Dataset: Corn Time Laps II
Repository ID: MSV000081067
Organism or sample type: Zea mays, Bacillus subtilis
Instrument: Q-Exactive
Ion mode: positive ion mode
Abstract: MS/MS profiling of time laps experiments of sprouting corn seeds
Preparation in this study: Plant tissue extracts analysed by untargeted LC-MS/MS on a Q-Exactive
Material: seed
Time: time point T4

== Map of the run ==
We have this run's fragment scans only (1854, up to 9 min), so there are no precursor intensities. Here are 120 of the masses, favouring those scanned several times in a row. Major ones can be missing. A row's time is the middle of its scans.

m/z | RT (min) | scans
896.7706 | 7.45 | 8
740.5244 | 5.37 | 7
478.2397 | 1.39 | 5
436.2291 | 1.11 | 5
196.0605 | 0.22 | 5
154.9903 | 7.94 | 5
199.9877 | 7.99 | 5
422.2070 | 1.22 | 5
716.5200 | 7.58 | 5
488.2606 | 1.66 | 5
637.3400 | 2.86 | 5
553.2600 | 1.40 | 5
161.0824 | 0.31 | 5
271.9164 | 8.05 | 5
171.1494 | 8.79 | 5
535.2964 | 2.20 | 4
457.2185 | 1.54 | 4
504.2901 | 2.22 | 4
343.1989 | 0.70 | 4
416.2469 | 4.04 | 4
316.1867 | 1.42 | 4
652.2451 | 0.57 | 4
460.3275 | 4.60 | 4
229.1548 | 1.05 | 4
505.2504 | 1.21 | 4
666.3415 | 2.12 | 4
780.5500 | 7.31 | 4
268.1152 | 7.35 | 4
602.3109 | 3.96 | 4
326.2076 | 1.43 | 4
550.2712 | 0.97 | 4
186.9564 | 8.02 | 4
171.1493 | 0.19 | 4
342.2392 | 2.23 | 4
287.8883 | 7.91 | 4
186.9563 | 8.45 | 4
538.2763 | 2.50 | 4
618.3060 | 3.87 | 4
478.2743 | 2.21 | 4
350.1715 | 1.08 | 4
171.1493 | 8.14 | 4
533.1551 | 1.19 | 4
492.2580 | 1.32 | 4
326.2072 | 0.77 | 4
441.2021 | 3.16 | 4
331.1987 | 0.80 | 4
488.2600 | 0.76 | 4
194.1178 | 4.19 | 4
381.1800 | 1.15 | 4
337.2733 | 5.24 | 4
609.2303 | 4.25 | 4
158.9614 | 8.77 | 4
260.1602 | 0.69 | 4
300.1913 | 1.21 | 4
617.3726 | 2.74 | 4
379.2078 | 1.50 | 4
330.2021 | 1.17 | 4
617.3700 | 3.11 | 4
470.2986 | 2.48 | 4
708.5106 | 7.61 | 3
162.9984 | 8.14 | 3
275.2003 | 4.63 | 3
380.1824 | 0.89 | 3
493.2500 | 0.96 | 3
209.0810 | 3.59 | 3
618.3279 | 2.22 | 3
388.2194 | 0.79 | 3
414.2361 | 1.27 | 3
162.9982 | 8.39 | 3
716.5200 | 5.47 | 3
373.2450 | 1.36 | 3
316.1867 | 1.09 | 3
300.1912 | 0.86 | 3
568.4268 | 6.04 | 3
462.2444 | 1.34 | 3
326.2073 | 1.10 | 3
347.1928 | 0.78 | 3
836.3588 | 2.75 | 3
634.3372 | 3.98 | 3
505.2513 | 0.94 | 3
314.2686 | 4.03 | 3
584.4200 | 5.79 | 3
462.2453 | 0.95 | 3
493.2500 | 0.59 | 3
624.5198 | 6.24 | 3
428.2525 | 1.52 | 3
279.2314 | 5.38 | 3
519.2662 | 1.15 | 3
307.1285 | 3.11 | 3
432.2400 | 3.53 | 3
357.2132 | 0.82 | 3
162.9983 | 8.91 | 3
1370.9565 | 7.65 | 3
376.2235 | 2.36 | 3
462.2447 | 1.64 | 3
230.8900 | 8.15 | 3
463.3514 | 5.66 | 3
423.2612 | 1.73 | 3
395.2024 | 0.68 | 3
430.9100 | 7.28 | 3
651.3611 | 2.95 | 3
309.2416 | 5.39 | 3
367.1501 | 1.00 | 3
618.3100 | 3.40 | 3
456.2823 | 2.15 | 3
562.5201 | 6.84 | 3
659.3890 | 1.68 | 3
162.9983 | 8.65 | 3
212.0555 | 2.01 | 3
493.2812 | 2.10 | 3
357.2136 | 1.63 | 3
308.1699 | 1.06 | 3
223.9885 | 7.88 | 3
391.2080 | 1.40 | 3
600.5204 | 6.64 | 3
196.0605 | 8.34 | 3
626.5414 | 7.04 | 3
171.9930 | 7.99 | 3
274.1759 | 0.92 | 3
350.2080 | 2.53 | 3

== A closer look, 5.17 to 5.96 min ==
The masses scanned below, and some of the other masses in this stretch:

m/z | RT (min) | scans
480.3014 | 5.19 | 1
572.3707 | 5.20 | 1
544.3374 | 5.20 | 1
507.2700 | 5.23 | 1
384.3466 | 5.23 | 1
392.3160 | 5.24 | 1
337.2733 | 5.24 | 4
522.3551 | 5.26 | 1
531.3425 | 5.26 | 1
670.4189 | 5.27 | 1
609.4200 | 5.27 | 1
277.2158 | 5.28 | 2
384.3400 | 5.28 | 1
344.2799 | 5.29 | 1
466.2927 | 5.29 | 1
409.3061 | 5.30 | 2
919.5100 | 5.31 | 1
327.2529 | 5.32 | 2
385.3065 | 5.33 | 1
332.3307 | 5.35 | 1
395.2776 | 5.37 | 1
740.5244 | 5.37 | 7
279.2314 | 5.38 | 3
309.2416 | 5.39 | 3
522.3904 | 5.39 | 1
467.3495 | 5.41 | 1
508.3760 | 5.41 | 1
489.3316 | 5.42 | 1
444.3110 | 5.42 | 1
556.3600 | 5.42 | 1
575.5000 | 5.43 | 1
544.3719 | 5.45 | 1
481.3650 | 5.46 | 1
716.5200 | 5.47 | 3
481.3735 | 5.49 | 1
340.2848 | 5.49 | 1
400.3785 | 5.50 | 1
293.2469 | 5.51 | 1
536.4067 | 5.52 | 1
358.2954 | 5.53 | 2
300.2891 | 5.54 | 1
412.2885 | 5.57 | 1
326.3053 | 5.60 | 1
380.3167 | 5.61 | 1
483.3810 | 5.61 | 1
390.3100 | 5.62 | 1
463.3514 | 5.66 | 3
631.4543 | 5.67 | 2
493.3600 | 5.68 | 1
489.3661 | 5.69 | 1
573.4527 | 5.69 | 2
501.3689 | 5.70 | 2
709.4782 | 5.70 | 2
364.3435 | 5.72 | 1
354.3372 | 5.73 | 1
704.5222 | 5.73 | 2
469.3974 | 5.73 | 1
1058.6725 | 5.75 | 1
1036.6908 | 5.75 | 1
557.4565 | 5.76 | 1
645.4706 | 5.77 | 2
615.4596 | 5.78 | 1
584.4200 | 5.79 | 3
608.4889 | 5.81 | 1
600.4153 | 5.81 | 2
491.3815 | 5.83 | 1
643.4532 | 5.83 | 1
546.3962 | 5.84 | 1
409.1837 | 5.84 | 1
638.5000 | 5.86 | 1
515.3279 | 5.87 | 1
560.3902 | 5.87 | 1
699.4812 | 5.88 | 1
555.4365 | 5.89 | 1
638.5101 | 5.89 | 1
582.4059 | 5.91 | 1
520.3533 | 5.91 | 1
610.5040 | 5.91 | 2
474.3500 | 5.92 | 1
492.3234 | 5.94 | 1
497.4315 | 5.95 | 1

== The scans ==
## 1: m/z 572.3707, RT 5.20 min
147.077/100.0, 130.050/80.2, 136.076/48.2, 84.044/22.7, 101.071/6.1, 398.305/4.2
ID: C32H50N3O6+; most likely C32H49N3O6 as [M+H]+. No structure assigned. Likely class: Carboxylic acids and derivatives.
Peak formulas, by exact mass: 398.305 = C26H40NO2+; 147.077 = C5H11N2O3+; 136.076 = C8H10NO+; 130.050 = C5H8NO3+; 101.071 = C4H9N2O+; 84.044 = C4H6NO+
Ranked candidates for C32H49N3O6 [M+H]+: CCCCCC=CCC=CCCCCCCCC(=O)NC(Cc1ccc(O)cc1)C(=O)NC(CCC(N)=O)C(=O)O (in silico) 0.07; CCCCCC=CCC=CCCCCCCCC(=O)NC(CCC(N)=O)C(=O)NC(Cc1ccc(O)cc1)C(=O)O (in silico) 0.06; none of these 0.87

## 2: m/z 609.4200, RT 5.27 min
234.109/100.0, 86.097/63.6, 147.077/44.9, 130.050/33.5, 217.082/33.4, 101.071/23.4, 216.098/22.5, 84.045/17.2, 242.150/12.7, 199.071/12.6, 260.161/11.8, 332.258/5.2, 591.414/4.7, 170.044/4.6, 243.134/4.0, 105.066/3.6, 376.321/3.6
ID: C32H57N4O7+; most likely C32H56N4O7 as [M+H]+. No structure assigned.
Peak formulas, by exact mass: 591.414 = C32H55N4O6+; 332.258 = C21H34NO2+; 260.161 = C11H22N3O4+; 243.134 = C11H19N2O4+; 242.150 = C11H20N3O3+; 234.109 = C8H16N3O5+; 217.082 = C8H13N2O5+; 216.098 = C8H14N3O4+; 199.071 = C8H11N2O4+; 170.044 = C7H8NO4+; 147.077 = C5H11N2O3+; 130.050 = C5H8NO3+; 101.071 = C4H9N2O+; 86.097 = C5H12N+; 84.045 = C4H6NO+

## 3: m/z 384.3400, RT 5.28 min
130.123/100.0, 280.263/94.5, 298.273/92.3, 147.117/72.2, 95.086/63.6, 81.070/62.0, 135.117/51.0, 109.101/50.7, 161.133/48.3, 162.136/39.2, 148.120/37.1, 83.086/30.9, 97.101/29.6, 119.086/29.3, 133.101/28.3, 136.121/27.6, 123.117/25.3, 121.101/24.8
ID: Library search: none. No formula scored well. Fragments with one fitting formula: 161.133 C12H17+, 147.117 C11H15+, 135.117 C10H15+, 133.101 C10H13+, 130.123 C7H16NO+, 123.117 C9H15+, 121.101 C9H13+, 119.086 C9H11+, 109.101 C8H13+, 97.101 C7H13+, 95.086 C7H11+, 83.086 C6H11+, 81.070 C6H9+.

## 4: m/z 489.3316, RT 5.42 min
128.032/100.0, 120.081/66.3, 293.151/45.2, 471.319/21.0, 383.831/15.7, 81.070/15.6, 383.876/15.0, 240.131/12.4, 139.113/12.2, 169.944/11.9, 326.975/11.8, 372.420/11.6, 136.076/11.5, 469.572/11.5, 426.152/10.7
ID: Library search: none. No formula scored well. Fragments with one fitting formula: 136.076 C8H10NO+, 120.081 C8H10N+, 81.070 C6H9+.

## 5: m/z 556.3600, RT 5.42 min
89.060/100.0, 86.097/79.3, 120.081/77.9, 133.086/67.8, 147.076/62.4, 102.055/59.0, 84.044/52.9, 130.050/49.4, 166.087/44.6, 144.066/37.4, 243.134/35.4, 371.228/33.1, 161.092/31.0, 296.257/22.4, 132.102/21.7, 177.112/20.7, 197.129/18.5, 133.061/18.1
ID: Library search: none. Tentative formulas, best first: C28H50N3O8+, score 0.19. Fragments with one fitting formula: 161.092 C6H13N2O3+, 147.076 C5H11N2O3+, 144.066 C6H10NO3+, 130.050 C5H8NO3+, 120.081 C8H10N+, 102.055 C4H8NO2+, 89.060 C4H9O2+, 86.097 C5H12N+, 84.044 C4H6NO+.

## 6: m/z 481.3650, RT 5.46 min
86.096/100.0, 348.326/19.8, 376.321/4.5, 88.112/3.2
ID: Tentative composition C27H49N2O5+. This ion alone may not settle the call.
Peak formulas, by exact mass: 376.321 = C24H42NO2+; 348.326 = C23H42NO+; 86.096 = C5H12N+

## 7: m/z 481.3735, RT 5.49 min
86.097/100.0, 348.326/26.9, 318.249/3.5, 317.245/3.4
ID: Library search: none. Tentative formulas, best first: C26H49N4O4+, score 0.10. Fragments with one fitting formula: 86.097 C5H12N+.

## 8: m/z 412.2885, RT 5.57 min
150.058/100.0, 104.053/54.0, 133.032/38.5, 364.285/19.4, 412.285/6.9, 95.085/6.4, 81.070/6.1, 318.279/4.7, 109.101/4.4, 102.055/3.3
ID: A weak lead: FA 18:2 amide of methionine, C23H41NO3S, [M+H]+.
Peak formulas, by exact mass: 412.285 = C23H42NO3S+ precursor; 364.285 = C22H38NO3+; 318.279 = C21H36NO+; 150.058 = C5H12NO2S+; 133.032 = C5H9O2S+; 109.101 = C8H13+; 104.053 = C4H10NS+; 95.085 = C7H11+; 81.070 = C6H9+

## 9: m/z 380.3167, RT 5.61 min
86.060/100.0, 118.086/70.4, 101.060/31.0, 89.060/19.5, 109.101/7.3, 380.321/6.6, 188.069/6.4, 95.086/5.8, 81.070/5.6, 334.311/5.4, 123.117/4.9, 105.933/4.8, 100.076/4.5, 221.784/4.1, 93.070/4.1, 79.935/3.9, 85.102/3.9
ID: Probably FA 18:2 amide of valine, C23H41NO3, as [M+H]+.
Peak formulas, by exact mass: 334.311 = C22H40NO+; 123.117 = C9H15+; 118.086 = C5H12NO2+; 109.101 = C8H13+; 101.060 = C5H9O2+; 100.076 = C5H10NO+; 95.086 = C7H11+; 93.070 = C7H9+; 86.060 = C4H8NO+; 81.070 = C6H9+

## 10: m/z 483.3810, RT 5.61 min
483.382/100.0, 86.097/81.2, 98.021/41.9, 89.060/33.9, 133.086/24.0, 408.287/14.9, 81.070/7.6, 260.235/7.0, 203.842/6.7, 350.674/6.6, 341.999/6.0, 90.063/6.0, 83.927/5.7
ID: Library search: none. No formula scored well. Fragments with one fitting formula: 133.086 C6H13O3+, 89.060 C4H9O2+, 86.097 C5H12N+, 81.070 C6H9+.

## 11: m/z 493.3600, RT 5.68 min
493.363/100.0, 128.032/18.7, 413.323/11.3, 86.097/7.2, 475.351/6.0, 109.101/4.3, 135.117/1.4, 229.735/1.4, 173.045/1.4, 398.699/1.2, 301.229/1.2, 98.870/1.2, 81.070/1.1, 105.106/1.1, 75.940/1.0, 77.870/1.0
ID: Tentative composition C26H50N2NaO5+.
Peak formulas, by exact mass: 493.363 = C26H50N2NaO5+ precursor; 475.351 = C26H48N2NaO4+; 413.323 = C22H46NaO5+; 173.045 = C7H9O5+; 135.117 = C10H15+; 128.032 = C3H7NNaO3+; 109.101 = C8H13+; 86.097 = C5H12N+; 81.070 = C6H9+

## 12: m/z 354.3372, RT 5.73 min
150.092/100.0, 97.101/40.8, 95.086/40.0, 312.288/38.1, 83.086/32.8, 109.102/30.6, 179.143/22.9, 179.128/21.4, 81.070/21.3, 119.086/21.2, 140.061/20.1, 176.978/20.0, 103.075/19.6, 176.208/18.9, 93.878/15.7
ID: Tentative composition C22H44NO2+.
Peak formulas, by exact mass: 312.288 = C19H38NO2+; 179.143 = C12H19O+; 119.086 = C9H11+; 109.102 = C8H13+; 103.075 = C5H11O2+; 97.101 = C7H13+; 95.086 = C7H11+; 83.086 = C6H11+; 81.070 = C6H9+

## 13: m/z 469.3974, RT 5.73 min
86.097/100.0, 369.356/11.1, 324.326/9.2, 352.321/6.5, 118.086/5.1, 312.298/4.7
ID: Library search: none. No formula scored well. Fragments with one fitting formula: 118.086 C5H12NO2+, 86.097 C5H12N+.

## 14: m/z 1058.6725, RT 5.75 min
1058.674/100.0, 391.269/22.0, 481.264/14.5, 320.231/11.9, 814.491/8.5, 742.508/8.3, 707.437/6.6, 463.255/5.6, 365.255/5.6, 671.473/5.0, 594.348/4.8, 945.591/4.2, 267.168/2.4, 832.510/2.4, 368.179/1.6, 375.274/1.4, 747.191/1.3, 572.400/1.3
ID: C53H93N7NaO13+; most likely C53H93N7O13 as [M+Na]+. No structure assigned. Likely class: Peptidomimetics.
Peak formulas, by exact mass: 1058.674 = C53H93N7NaO13+ precursor; 320.231 = C16H31N3NaO2+; 267.168 = C12H24N2NaO3+

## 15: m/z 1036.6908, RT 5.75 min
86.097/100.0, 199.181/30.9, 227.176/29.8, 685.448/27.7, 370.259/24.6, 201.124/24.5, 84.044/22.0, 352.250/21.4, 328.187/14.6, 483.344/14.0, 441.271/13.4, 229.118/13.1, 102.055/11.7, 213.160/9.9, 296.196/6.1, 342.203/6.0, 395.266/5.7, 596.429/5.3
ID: Elutes with scan 14, and the two masses fit one molecule, C53H93N7O13, as [M+Na]+ there and [M+H]+ here. That would make the ion C53H94N7O13+.
Peak formulas, by exact mass: 395.266 = C20H35N4O4+; 296.196 = C15H26N3O3+; 229.118 = C10H17N2O4+; 227.176 = C12H23N2O2+; 213.160 = C11H21N2O2+; 201.124 = C9H17N2O3+; 199.181 = C11H23N2O+; 102.055 = C4H8NO2+; 86.097 = C5H12N+; 84.044 = C4H6NO+

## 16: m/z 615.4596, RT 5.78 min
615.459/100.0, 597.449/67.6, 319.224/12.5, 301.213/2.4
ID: C36H64NaO6+; most likely C36H64O6 as [M+Na]+. No structure assigned.
Peak formulas, by exact mass: 615.459 = C36H64NaO6+ precursor; 597.449 = C36H62NaO5+; 319.224 = C18H32NaO3+

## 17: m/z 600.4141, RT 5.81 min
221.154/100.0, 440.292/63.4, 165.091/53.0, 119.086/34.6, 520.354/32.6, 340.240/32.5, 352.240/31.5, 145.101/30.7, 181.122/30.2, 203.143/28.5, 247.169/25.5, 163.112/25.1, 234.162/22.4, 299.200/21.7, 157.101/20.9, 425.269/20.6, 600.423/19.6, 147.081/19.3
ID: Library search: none. No formula scored well. Fragments with one fitting formula: 163.112 C11H15O+, 157.101 C12H13+, 145.101 C11H13+, 119.086 C9H11+.

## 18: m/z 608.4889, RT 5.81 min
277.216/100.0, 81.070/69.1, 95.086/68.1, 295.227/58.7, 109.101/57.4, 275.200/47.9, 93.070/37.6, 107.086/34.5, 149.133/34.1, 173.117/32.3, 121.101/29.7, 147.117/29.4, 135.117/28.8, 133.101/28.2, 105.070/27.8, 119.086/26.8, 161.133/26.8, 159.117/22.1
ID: Tentative composition C36H66NO6+.
Peak formulas, by exact mass: 295.227 = C18H31O3+; 277.216 = C18H29O2+; 275.200 = C18H27O2+; 173.117 = C9H17O3+; 161.133 = C12H17+; 159.117 = C12H15+; 149.133 = C11H17+; 147.117 = C11H15+; 135.117 = C10H15+; 133.101 = C10H13+; 121.101 = C9H13+; 119.086 = C9H11+; 109.101 = C8H13+; 107.086 = C8H11+; 105.070 = C8H9+; 95.086 = C7H11+; 93.070 = C7H9+; 81.070 = C6H9+

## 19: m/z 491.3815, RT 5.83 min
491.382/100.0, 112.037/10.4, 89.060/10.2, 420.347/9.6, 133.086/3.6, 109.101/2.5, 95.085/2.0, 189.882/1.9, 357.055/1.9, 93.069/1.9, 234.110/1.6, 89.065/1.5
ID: Tentative composition C27H52N2NaO4+.
Peak formulas, by exact mass: 491.382 = C27H52N2NaO4+ precursor; 234.110 = C11H17NNaO3+; 112.037 = C3H7NNaO2+; 109.101 = C8H13+; 95.085 = C7H11+; 93.069 = C7H9+
Ranked candidates for C27H52N2O4 [M+Na]+: CCCCCCCCCCCCCCCCC(CC(=O)O)C(=O)NC(C(=O)NC)C(C)(C)C 0.14; none of these 0.86

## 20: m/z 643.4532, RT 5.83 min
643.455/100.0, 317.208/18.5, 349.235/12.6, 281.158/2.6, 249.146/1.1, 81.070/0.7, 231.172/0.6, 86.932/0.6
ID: Tentative composition C37H64NaO7+. This ion alone may not settle the call.
Peak formulas, by exact mass: 643.455 = C37H64NaO7+ precursor; 349.235 = C19H34NaO4+; 317.208 = C18H30NaO3+; 249.146 = C13H22NaO3+

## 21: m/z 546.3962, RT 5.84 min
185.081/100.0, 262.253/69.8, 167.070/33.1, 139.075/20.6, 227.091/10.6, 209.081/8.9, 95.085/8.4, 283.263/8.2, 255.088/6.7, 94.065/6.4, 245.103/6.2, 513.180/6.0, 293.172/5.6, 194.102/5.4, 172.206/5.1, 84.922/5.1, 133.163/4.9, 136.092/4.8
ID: Tentative composition C27H57NNaO8+. This ion alone may not settle the call.
Peak formulas, by exact mass: 283.263 = C18H35O2+; 262.253 = C18H32N+; 245.103 = C11H17O6+; 227.091 = C11H15O5+; 209.081 = C11H13O4+; 194.102 = C7H16NO5+; 185.081 = C9H13O4+; 172.206 = C11H26N+; 167.070 = C9H11O3+; 139.075 = C8H11O2+; 95.085 = C7H11+; 94.065 = C6H8N+

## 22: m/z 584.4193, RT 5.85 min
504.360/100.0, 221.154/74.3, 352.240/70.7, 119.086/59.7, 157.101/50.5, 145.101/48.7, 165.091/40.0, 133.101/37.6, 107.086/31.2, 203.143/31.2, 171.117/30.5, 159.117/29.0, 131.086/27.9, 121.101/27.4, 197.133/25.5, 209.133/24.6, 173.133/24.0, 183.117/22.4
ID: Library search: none. No formula scored well. Fragments with one fitting formula: 173.133 C13H17+, 171.117 C13H15+, 159.117 C12H15+, 157.101 C12H13+, 145.101 C11H13+, 133.101 C10H13+, 131.086 C10H11+, 121.101 C9H13+, 119.086 C9H11+, 107.086 C8H11+.

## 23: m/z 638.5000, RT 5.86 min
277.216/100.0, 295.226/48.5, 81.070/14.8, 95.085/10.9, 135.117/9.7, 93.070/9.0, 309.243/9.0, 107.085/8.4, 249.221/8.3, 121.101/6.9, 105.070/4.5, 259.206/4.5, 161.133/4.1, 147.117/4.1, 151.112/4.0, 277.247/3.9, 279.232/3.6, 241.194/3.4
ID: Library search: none. Tentative formulas, best first: C37H68NO7+, score 0.81. If C37H68NO7+: fragment formulas: 309.243 C19H33O3+, 295.226 C18H31O3+, 277.216 C18H29O2+, 259.206 C18H27O+, 249.221 C17H29O+, 161.133 C12H17+, 151.112 C10H15O+, 147.117 C11H15+, 135.117 C10H15+, 121.101 C9H13+, 107.085 C8H11+, 105.070 C8H9+, 95.085 C7H11+, 93.070 C7H9+, 81.070 C6H9+.

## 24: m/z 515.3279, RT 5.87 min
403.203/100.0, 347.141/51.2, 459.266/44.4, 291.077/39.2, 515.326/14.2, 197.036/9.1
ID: C31H48O4P+; most likely C31H47O4P as [M+H]+. No structure assigned.
Peak formulas, by exact mass: 515.326 = C31H48O4P+ precursor; 459.266 = C27H40O4P+; 403.203 = C23H32O4P+; 347.141 = C19H24O4P+; 291.077 = C15H16O4P+; 197.036 = C9H10O3P+

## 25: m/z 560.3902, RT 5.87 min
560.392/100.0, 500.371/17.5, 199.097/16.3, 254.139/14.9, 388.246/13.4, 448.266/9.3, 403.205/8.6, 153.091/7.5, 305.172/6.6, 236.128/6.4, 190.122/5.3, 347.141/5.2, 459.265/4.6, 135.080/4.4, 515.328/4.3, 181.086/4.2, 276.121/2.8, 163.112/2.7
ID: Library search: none. Tentative formulas, best first: C28H54N3O8+, score 0.10. Precursor loses C2H4O2 to 500.371.

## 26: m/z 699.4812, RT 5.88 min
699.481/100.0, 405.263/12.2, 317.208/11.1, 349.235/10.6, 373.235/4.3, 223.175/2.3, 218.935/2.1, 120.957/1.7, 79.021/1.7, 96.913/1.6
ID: Tentative composition C40H68NaO8+.
Peak formulas, by exact mass: 699.481 = C40H68NaO8+ precursor; 373.235 = C21H34NaO4+; 349.235 = C19H34NaO4+; 317.208 = C18H30NaO3+

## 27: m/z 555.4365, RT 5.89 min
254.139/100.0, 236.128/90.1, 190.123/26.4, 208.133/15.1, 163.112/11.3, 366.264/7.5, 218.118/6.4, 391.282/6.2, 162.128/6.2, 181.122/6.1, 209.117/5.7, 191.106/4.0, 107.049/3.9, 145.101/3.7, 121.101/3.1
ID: Tentative composition C31H59N2O6+.
Peak formulas, by exact mass: 391.282 = C19H39N2O6+; 366.264 = C21H36NO4+; 254.139 = C13H20NO4+; 236.128 = C13H18NO3+; 218.118 = C13H16NO2+; 209.117 = C12H17O3+; 208.133 = C12H18NO2+; 190.123 = C12H16NO+; 181.122 = C11H17O2+; 163.112 = C11H15O+; 162.128 = C11H16N+

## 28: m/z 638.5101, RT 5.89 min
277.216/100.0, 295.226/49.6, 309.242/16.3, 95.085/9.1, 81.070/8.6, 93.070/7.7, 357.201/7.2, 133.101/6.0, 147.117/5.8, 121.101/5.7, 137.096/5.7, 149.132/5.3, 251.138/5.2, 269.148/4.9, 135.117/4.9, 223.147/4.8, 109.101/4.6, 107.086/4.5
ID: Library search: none. Tentative formulas, best first: C36H68N3O6+, score 0.13. Fragments with one fitting formula: 149.132 C11H17+, 147.117 C11H15+, 137.096 C9H13O+, 133.101 C10H13+, 121.101 C9H13+, 95.085 C7H11+, 93.070 C7H9+, 81.070 C6H9+.

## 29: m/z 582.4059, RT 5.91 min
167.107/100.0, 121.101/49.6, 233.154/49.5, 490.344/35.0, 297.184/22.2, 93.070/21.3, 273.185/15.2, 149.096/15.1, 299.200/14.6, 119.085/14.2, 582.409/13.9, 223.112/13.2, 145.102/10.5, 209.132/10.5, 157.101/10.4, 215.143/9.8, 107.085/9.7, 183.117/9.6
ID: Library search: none. No formula scored well. Fragments with one fitting formula: 157.101 C12H13+, 149.096 C10H13O+, 145.102 C11H13+, 121.101 C9H13+, 119.085 C9H11+, 107.085 C8H11+, 93.070 C7H9+.

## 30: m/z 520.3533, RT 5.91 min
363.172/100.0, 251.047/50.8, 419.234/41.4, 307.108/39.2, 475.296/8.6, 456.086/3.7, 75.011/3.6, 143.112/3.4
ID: [M+NH4]+ of C30H47O4P; best candidate, uncertain: bis(2,4-ditert-butylphenyl) ethyl phosphate, CCOP(=O)(Oc1ccc(C(C)(C)C)cc1C(C)(C)C)Oc1ccc(C(C)(C)C)cc1C(C)(C)C.
Peak formulas, by exact mass: 475.296 = C28H44O4P+; 419.234 = C24H36O4P+; 363.172 = C20H28O4P+; 251.047 = C12H12O4P+
Ranked candidates for C30H47O4P [M+NH4]+: bis(2,4-ditert-butylphenyl) ethyl phosphate, CCOP(=O)(Oc1ccc(C(C)(C)C)cc1C(C)(C)C)Oc1ccc(C(C)(C)C)cc1C(C)(C)C 0.64; none of these 0.36

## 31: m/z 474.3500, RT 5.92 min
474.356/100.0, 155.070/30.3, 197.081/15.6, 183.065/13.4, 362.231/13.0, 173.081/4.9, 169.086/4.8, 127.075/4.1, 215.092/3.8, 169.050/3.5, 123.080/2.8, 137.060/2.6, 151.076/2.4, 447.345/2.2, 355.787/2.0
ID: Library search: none. No formula scored well. Fragments with one fitting formula: 155.070 C8H11O3+, 151.076 C9H11O2+, 127.075 C7H11O2+.

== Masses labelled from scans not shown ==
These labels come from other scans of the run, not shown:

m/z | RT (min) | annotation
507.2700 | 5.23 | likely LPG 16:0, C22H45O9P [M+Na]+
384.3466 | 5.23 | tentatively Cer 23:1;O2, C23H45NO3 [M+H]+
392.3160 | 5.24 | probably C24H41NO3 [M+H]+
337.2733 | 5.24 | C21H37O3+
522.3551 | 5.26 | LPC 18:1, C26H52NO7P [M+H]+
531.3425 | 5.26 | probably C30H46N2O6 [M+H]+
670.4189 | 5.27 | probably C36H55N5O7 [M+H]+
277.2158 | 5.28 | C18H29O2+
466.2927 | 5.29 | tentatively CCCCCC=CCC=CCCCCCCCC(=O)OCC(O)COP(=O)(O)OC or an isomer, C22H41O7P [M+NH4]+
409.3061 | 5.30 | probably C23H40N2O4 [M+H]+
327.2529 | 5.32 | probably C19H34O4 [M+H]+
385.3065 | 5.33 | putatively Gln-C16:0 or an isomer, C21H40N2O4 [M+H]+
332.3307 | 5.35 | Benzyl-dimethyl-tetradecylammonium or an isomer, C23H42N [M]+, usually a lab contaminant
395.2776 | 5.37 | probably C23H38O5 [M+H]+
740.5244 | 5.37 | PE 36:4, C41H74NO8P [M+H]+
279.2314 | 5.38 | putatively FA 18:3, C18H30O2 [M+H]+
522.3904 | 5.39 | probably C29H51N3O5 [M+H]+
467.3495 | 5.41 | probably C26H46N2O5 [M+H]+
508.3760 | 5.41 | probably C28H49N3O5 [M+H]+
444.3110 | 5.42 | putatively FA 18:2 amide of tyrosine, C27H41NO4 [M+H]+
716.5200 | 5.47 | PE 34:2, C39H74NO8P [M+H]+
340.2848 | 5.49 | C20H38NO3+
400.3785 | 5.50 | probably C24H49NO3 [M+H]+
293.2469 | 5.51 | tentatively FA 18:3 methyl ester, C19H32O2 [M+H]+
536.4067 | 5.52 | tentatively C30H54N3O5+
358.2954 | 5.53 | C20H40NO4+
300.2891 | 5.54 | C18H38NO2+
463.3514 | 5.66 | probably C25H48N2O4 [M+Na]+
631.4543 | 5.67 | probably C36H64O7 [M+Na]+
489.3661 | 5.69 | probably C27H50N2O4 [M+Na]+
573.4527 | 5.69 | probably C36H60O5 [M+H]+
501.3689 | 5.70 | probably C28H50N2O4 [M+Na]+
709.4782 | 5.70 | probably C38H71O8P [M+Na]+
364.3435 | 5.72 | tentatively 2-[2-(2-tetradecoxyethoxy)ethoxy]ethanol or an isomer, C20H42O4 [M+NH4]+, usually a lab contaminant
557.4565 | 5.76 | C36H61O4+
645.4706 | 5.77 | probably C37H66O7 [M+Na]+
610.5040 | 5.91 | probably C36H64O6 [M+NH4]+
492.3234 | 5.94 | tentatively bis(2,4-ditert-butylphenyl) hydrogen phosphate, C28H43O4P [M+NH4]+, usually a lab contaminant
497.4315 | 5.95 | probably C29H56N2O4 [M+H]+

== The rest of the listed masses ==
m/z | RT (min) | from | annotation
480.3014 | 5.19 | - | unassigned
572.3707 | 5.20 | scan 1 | probably C32H49N3O6 [M+H]+
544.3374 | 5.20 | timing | probably [M+Na]+ of the molecule that gives 522.3551 (LPC 18:1)
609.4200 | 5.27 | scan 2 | probably C32H56N4O7 [M+H]+
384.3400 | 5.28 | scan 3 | unassigned
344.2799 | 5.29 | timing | probably [M+NH4]+ of the molecule that gives 327.2529 (C19H34O4)
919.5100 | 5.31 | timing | probably [2M+Na]+ of the molecule that gives 466.2927 (tentatively CCCCCC=CCC=CCCCCCCCC(=O)OCC(O)COP(=O)(O)OC or an isomer)
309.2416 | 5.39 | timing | probably [M+H-H2O]+ of the molecule that gives 327.2529 (C19H34O4)
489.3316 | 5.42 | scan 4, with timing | probably [M+Na]+ of the molecule that gives 467.3495 (C26H46N2O5)
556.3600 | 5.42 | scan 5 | unassigned
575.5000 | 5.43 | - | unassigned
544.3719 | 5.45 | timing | probably [M+Na]+ of the molecule that gives 522.3904 (C29H51N3O5)
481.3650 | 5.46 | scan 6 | tentatively C27H49N2O5+
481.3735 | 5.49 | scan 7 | unassigned
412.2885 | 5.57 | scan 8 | tentatively FA 18:2 amide of methionine, C23H41NO3S [M+H]+
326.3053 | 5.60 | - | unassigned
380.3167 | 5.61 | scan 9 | likely FA 18:2 amide of valine, C23H41NO3 [M+H]+
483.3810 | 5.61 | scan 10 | unassigned
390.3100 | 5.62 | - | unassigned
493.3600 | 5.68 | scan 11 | tentatively C26H50N2NaO5+
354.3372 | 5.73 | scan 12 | tentatively C22H44NO2+
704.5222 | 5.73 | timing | probably [M+NH4]+ of the molecule that gives 709.4782 (C38H71O8P)
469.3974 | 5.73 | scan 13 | unassigned
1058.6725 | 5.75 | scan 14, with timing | probably [M+Na]+ of the molecule that gives 1036.6908 (C53H93N7O13)
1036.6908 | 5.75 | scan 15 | probably C53H93N7O13 [M+H]+
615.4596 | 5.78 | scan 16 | probably C36H64O6 [M+Na]+
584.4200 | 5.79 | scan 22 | unassigned
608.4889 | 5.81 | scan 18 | tentatively C36H66NO6+
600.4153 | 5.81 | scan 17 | unassigned
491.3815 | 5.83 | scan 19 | tentatively C27H52N2NaO4+
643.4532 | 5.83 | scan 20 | tentatively C37H64NaO7+
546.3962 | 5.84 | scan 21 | tentatively C27H57NNaO8+
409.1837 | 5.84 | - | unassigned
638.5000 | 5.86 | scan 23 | unassigned
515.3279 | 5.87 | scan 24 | probably C31H47O4P [M+H]+
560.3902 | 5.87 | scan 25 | unassigned
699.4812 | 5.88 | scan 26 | tentatively C40H68NaO8+
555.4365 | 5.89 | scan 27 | tentatively C31H59N2O6+
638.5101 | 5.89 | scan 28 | unassigned
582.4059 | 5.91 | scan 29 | unassigned
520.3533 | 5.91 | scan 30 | tentatively bis(2,4-ditert-butylphenyl) ethyl phosphate, C30H47O4P [M+NH4]+, usually a lab contaminant
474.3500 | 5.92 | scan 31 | unassigned

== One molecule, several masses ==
- At 5.26 min, 2 masses probably come from one molecule, LPC 18:1 (C26H52NO7P): 522.3551 [M+H]+ and 544.3374 [M+Na]+.
- At 5.29 min, 2 masses probably come from one molecule, tentatively CCCCCC=CCC=CCCCCCCCC(=O)OCC(O)COP(=O)(O)OC or an isomer (C22H41O7P): 466.2927 [M+NH4]+ and 919.5100 [2M+Na]+.
- At 5.32 min, 3 masses probably come from one molecule, C19H34O4: 327.2529 [M+H]+, 344.2799 [M+NH4]+ and 309.2416 [M+H-H2O]+.
- At 5.39 min, 2 masses probably come from one molecule, C29H51N3O5: 522.3904 [M+H]+ and 544.3719 [M+Na]+.
- At 5.41 min, 2 masses probably come from one molecule, C26H46N2O5: 467.3495 [M+H]+ and 489.3316 [M+Na]+.
- At 5.70 min, 2 masses probably come from one molecule, C38H71O8P: 709.4782 [M+Na]+ and 704.5222 [M+NH4]+.
- At 5.75 min, 2 masses probably come from one molecule, C53H93N7O13: 1036.6908 [M+H]+ and 1058.6725 [M+Na]+.